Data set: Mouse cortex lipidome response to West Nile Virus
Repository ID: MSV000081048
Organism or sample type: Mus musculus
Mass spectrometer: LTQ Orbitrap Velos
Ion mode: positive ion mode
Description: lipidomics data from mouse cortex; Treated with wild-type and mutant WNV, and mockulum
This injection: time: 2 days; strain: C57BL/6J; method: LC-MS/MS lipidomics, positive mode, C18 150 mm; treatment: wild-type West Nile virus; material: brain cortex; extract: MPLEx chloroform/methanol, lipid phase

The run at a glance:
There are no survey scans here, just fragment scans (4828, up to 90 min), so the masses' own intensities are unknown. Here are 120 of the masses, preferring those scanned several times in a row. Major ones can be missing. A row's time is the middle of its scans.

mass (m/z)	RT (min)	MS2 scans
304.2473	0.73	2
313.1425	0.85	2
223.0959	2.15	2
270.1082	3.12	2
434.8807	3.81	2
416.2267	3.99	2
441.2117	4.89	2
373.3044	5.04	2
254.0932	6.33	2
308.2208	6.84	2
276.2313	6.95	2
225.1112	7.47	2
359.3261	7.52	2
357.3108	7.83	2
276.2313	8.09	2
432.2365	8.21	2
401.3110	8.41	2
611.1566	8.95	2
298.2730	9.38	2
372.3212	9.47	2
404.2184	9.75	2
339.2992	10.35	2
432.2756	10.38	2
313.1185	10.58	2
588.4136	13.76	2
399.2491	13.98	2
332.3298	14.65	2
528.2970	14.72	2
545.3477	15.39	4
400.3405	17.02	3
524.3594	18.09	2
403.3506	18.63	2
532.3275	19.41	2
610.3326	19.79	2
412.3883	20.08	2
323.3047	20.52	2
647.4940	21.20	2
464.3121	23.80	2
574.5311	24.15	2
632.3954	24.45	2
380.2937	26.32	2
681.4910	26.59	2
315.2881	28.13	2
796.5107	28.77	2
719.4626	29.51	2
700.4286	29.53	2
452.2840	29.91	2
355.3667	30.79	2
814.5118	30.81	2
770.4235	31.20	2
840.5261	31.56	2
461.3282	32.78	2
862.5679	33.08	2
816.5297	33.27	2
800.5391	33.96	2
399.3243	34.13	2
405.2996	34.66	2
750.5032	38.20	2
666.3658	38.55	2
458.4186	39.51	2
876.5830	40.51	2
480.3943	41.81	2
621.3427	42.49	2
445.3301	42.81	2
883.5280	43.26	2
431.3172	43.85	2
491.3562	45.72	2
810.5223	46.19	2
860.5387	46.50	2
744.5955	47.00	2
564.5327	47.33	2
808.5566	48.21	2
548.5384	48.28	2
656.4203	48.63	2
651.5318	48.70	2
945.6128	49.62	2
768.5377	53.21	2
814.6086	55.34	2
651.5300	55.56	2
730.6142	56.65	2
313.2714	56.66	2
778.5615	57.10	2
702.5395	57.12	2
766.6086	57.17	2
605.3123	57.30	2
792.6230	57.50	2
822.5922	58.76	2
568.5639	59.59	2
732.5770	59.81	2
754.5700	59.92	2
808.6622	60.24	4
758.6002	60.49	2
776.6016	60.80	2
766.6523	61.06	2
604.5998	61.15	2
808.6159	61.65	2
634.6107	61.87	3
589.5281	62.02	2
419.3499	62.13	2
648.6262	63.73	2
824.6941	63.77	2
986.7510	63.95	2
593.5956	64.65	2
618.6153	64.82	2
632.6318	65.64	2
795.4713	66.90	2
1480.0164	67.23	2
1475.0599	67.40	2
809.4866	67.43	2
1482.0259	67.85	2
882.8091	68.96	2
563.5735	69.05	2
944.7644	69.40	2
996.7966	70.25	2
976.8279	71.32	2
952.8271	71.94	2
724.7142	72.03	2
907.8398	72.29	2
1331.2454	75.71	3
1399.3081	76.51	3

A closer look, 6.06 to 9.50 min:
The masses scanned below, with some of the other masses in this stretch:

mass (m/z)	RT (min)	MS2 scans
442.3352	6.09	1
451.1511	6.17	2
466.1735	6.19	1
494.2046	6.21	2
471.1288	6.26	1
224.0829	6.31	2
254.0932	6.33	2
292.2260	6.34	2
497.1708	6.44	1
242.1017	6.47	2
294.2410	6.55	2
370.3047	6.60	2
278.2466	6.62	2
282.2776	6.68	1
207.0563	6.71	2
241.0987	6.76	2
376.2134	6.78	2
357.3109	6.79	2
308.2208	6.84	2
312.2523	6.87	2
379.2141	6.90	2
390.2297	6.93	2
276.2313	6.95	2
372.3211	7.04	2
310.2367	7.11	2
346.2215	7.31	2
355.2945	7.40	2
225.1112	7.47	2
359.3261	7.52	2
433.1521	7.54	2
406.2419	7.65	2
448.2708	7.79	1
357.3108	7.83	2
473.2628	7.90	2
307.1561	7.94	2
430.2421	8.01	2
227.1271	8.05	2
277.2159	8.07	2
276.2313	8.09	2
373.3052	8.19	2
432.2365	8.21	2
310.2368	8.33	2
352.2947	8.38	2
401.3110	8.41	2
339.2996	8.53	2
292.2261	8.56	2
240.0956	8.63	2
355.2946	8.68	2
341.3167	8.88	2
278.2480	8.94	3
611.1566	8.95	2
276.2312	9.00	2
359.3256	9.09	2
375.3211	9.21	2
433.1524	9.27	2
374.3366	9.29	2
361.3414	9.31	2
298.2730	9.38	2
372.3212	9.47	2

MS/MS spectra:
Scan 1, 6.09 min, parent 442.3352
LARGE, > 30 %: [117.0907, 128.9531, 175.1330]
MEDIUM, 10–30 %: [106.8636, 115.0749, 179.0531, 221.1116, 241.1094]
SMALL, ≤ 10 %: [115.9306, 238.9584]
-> Ion formula probably C21H48NO8+. Confidence 0.83. Likely class: Organooxygen compounds.
Peaks:
- m/z 115.0749 C6H11O2+
- m/z 117.0907 C6H13O2+
- m/z 175.1330 C9H19O3+

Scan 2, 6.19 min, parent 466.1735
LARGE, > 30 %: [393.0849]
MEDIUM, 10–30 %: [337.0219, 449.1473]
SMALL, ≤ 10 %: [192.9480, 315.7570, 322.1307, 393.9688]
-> Precursor loses NH3 to 449.1473.

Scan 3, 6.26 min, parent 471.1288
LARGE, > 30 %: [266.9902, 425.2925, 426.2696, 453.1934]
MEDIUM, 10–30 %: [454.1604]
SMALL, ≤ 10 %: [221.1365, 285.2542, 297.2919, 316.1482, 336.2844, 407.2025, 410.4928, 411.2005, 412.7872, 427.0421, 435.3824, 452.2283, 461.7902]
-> Ion formula probably C19H30NaO8P2+. This ion alone may not settle the call.

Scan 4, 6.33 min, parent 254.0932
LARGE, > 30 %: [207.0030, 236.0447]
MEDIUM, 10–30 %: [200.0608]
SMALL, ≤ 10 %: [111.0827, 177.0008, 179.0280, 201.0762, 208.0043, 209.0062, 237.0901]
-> The ion is C13H17ClNO2+. A better scan would help confirm this. Much of the strong signal is not assigned to this ion.

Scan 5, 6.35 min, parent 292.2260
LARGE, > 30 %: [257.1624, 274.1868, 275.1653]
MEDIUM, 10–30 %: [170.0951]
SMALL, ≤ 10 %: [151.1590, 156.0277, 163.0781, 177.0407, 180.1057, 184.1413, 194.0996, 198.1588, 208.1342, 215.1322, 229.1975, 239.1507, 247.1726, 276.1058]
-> Ion formula probably C18H30NO2+. Much of the strong signal is not assigned to this ion.

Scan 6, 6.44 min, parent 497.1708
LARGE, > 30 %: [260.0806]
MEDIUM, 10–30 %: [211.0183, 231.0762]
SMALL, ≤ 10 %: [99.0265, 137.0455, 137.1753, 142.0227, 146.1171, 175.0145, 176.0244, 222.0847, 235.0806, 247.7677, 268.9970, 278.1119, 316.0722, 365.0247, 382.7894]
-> Likely Ketamine, CNC1(c2ccccc2Cl)CCCCC1=O (C13H16ClNO, [2M+Na]+). Confidence 0.83. Likely class: Benzene and substituted derivatives. This ion alone may not settle the call.
Peaks:
- m/z 260.0806 C13H16ClNNaO+

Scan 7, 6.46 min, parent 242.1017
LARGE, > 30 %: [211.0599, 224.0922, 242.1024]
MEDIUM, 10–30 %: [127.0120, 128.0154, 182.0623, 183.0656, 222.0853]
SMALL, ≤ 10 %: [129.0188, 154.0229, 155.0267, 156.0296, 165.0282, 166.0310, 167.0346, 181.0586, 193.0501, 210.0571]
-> Ion formula probably C11H16NO5+. A better scan would help confirm this. Confidence 0.79.
Peaks:
- m/z 156.0296 C6H6NO4+
- m/z 183.0656 C9H11O4+
- m/z 211.0599 C10H11O5+
- m/z 224.0922 C11H14NO4+
- m/z 242.1024 C11H16NO5+ (precursor)

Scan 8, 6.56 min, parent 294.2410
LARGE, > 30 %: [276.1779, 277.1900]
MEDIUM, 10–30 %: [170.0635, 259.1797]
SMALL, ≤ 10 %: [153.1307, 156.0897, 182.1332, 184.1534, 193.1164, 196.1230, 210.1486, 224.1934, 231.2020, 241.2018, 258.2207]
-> The ion is C18H32NO2+. A better scan would help confirm this. Much of the strong signal is not assigned to this ion.

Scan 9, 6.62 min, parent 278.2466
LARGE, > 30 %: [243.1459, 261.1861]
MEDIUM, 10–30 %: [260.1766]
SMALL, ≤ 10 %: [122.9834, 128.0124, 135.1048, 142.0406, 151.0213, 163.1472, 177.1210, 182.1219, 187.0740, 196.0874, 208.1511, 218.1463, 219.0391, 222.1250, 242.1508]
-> Ion formula probably C18H32NO+. This ion alone may not settle the call. Much of the strong signal is not assigned to this ion.

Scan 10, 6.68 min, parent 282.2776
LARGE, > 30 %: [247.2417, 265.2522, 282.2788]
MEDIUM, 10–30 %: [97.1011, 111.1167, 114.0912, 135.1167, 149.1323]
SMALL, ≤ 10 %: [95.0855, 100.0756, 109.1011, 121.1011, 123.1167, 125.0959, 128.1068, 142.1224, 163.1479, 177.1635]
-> A weak lead: FA 18:1 amide, C18H35NO, [M+H]+. Confidence 0.53.
Peaks:
- m/z 95.0855 C7H11+
- m/z 97.1011 C7H13+
- m/z 100.0756 C5H10NO+
- m/z 109.1011 C8H13+
- m/z 111.1167 C8H15+
- m/z 114.0912 C6H12NO+
- m/z 121.1011 C9H13+
- m/z 123.1167 C9H15+
- m/z 125.0959 C8H13O+
- m/z 128.1068 C7H14NO+
- m/z 135.1167 C10H15+
- m/z 142.1224 C8H16NO+
- m/z 149.1323 C11H17+
- m/z 247.2417 C18H31+
- m/z 265.2522 C18H33O+
- m/z 282.2788 C18H36NO+ (precursor)

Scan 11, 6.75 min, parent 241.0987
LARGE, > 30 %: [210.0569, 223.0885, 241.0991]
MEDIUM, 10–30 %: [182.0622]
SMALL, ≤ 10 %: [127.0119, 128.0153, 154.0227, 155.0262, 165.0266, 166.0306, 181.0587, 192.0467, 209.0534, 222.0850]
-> Reads as iron adduct ion (FeC10H21N2O+). A better scan would help confirm this. Confidence 0.88.

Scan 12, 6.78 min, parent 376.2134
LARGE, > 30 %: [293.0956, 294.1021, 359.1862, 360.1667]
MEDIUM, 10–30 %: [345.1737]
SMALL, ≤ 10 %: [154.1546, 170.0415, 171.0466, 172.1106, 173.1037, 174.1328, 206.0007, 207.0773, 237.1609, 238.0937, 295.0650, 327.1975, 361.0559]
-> Ion formula probably C21H31ClN3O+. A better scan would help confirm this. Much of the strong signal is not assigned to this ion.

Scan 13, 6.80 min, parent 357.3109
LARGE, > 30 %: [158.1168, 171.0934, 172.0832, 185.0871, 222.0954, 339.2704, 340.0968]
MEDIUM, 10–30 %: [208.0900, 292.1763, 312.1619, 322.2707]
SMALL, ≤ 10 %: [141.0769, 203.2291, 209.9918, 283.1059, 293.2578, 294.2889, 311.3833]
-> Ion formula probably C20H41N2O3+. A better scan would help confirm this. Much of the strong signal is not assigned to this ion.

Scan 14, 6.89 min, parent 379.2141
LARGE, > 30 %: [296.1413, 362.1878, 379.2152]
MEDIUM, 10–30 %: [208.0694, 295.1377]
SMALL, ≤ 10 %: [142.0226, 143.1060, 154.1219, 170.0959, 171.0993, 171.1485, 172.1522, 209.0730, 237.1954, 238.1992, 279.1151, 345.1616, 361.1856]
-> Formula candidates: C19H31N4O2S+, score 0.41. Precursor loses NH3 to 362.1878. Fragments with one fitting formula: 170.0959 C12H12N+.

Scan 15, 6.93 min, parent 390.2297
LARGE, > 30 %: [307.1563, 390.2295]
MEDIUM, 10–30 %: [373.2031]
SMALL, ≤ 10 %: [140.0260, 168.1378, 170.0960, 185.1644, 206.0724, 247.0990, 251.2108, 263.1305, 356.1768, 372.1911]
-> Formula candidates: C22H33ClN3O+, score 0.26. Precursor loses NH3 to 373.2031. Fragments with one fitting formula: 170.0960 C12H12N+.

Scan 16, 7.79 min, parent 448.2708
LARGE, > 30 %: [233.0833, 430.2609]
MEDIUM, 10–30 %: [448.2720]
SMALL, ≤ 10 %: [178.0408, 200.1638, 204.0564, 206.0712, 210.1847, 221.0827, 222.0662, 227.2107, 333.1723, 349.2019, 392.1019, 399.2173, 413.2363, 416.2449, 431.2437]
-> Ion formula probably C25H39ClN3O2+. Confidence 0.59.
Peaks:
- m/z 200.1638 C11H22NO2+
- m/z 204.0564 C12H11ClN+
- m/z 210.1847 C13H24NO+
- m/z 227.2107 C13H27N2O+
- m/z 233.0833 C13H14ClN2+
- m/z 333.1723 C19H26ClN2O+
- m/z 416.2449 C24H35ClN3O+
- m/z 430.2609 C25H37ClN3O+
- m/z 448.2720 C25H39ClN3O2+ (precursor)

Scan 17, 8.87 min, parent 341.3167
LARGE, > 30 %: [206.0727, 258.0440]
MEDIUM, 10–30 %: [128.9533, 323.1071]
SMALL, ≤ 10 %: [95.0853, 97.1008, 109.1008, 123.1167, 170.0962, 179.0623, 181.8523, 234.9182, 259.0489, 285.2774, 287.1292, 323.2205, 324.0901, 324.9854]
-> Fragments with one fitting formula: 109.1008 C8H13+, 95.0853 C7H11+.

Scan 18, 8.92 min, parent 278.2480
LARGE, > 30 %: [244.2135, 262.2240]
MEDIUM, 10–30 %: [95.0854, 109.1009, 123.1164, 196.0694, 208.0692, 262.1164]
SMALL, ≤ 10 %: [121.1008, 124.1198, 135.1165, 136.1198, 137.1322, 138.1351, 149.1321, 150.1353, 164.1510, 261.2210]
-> Ion formula probably C18H32NO+. A better scan would help confirm this. Much of the strong signal is not assigned to this ion.

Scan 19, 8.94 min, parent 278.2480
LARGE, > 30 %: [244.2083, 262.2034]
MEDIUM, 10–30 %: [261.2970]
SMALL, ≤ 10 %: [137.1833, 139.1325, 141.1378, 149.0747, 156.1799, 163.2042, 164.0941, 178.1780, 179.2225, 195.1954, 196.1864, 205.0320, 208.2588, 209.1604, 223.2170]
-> Ion formula probably C18H32NO+. A better scan would help confirm this. Much of the strong signal is not assigned to this ion.

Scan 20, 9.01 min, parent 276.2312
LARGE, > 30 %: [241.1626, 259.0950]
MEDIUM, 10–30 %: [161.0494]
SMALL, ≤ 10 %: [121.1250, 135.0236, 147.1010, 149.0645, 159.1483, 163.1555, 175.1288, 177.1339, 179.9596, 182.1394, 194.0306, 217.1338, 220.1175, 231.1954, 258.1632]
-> The ion is C18H30NO+. A better scan would help confirm this. Much of the strong signal is not assigned to this ion.

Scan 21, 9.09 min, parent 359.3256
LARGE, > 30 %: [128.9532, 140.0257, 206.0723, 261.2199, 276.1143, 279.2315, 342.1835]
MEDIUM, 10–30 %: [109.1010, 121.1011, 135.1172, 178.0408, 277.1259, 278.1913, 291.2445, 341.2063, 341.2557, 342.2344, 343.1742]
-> Fragments with one fitting formula: 135.1172 C10H15+, 121.1011 C9H13+, 109.1010 C8H13+.

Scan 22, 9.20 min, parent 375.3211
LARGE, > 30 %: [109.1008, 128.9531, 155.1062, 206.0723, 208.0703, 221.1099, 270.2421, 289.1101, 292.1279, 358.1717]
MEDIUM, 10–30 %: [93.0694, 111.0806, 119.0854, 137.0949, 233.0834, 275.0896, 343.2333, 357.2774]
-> Fragments with one fitting formula: 119.0854 C9H11+, 111.0806 C7H11O+, 109.1008 C8H13+, 93.0694 C7H9+.

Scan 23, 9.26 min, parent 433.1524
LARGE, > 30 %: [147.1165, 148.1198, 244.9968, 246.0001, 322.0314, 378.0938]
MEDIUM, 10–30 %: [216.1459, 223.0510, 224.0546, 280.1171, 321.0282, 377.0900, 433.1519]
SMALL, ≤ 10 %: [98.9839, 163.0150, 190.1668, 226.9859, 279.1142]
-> Precursor loses C4H8 to 377.0900. Fragments with one fitting formula: 147.1165 C11H15+.

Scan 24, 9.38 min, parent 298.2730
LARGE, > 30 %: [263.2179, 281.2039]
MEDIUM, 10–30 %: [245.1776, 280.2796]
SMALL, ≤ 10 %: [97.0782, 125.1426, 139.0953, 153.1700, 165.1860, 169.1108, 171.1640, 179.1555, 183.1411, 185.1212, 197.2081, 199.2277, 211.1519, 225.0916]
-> Ion formula probably C18H36NO2+. Much of the strong signal is not assigned to this ion.

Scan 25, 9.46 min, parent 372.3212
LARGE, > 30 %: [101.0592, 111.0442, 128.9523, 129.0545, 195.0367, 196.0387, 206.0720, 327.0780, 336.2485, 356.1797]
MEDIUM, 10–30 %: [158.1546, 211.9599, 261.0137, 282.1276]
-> Fragments with one fitting formula: 129.0545 C6H9O3+, 111.0442 C6H7O2+.

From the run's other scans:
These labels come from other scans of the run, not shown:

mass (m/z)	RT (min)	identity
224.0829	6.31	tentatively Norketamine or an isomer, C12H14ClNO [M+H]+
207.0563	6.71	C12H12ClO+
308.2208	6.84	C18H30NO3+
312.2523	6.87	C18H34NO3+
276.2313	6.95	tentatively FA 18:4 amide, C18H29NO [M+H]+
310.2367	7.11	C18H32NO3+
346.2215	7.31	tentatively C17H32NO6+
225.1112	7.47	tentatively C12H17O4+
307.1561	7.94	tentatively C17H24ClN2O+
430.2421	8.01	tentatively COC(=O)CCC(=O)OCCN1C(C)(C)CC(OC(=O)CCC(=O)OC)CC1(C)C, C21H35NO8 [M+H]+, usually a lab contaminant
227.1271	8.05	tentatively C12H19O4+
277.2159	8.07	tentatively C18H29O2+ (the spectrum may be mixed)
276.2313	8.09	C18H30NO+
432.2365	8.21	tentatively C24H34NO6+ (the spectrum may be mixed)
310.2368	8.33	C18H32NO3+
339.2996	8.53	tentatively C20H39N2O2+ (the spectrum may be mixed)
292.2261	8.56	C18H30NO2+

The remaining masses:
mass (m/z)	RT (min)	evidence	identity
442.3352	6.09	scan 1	tentatively C21H48NO8+
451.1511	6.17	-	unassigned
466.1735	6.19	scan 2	unassigned
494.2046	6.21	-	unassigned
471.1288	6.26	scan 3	tentatively C19H30NaO8P2+
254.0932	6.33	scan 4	probably C13H17ClNO2+ (the spectrum may be mixed)
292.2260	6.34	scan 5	tentatively C18H30NO2+ (the spectrum may be mixed)
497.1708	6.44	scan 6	likely Ketamine, C13H16ClNO [2M+Na]+
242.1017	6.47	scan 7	tentatively C11H16NO5+
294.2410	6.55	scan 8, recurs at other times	probably C18H32NO2+ (the spectrum may be mixed) (perhaps background, or a peak's tail)
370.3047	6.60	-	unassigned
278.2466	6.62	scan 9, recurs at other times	tentatively C18H32NO+ (the spectrum may be mixed) (perhaps background, or a peak's tail)
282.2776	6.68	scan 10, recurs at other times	tentatively FA 18:1 amide, C18H35NO [M+H]+, usually a lab contaminant (perhaps background, or a peak's tail)
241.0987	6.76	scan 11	probably an iron adduct ion
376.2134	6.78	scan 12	tentatively C21H31ClN3O+ (the spectrum may be mixed)
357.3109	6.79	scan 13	tentatively C20H41N2O3+ (the spectrum may be mixed)
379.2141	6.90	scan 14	unassigned
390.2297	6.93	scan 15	unassigned
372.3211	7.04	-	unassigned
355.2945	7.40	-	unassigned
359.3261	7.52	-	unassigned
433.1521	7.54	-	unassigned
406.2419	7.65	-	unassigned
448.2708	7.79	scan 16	tentatively C25H39ClN3O2+
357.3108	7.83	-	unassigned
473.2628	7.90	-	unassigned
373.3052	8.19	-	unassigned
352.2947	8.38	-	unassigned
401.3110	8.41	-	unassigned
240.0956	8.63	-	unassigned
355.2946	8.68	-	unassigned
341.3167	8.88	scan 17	unassigned
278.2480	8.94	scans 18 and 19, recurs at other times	tentatively C18H32NO+ (the spectrum may be mixed) (perhaps background, or a peak's tail)
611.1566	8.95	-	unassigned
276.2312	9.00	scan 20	probably C18H30NO+ (the spectrum may be mixed)
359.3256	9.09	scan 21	unassigned
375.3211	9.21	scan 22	unassigned
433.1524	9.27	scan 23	unassigned
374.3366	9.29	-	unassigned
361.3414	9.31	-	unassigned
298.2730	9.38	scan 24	tentatively C18H36NO2+ (the spectrum may be mixed)
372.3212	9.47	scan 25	unassigned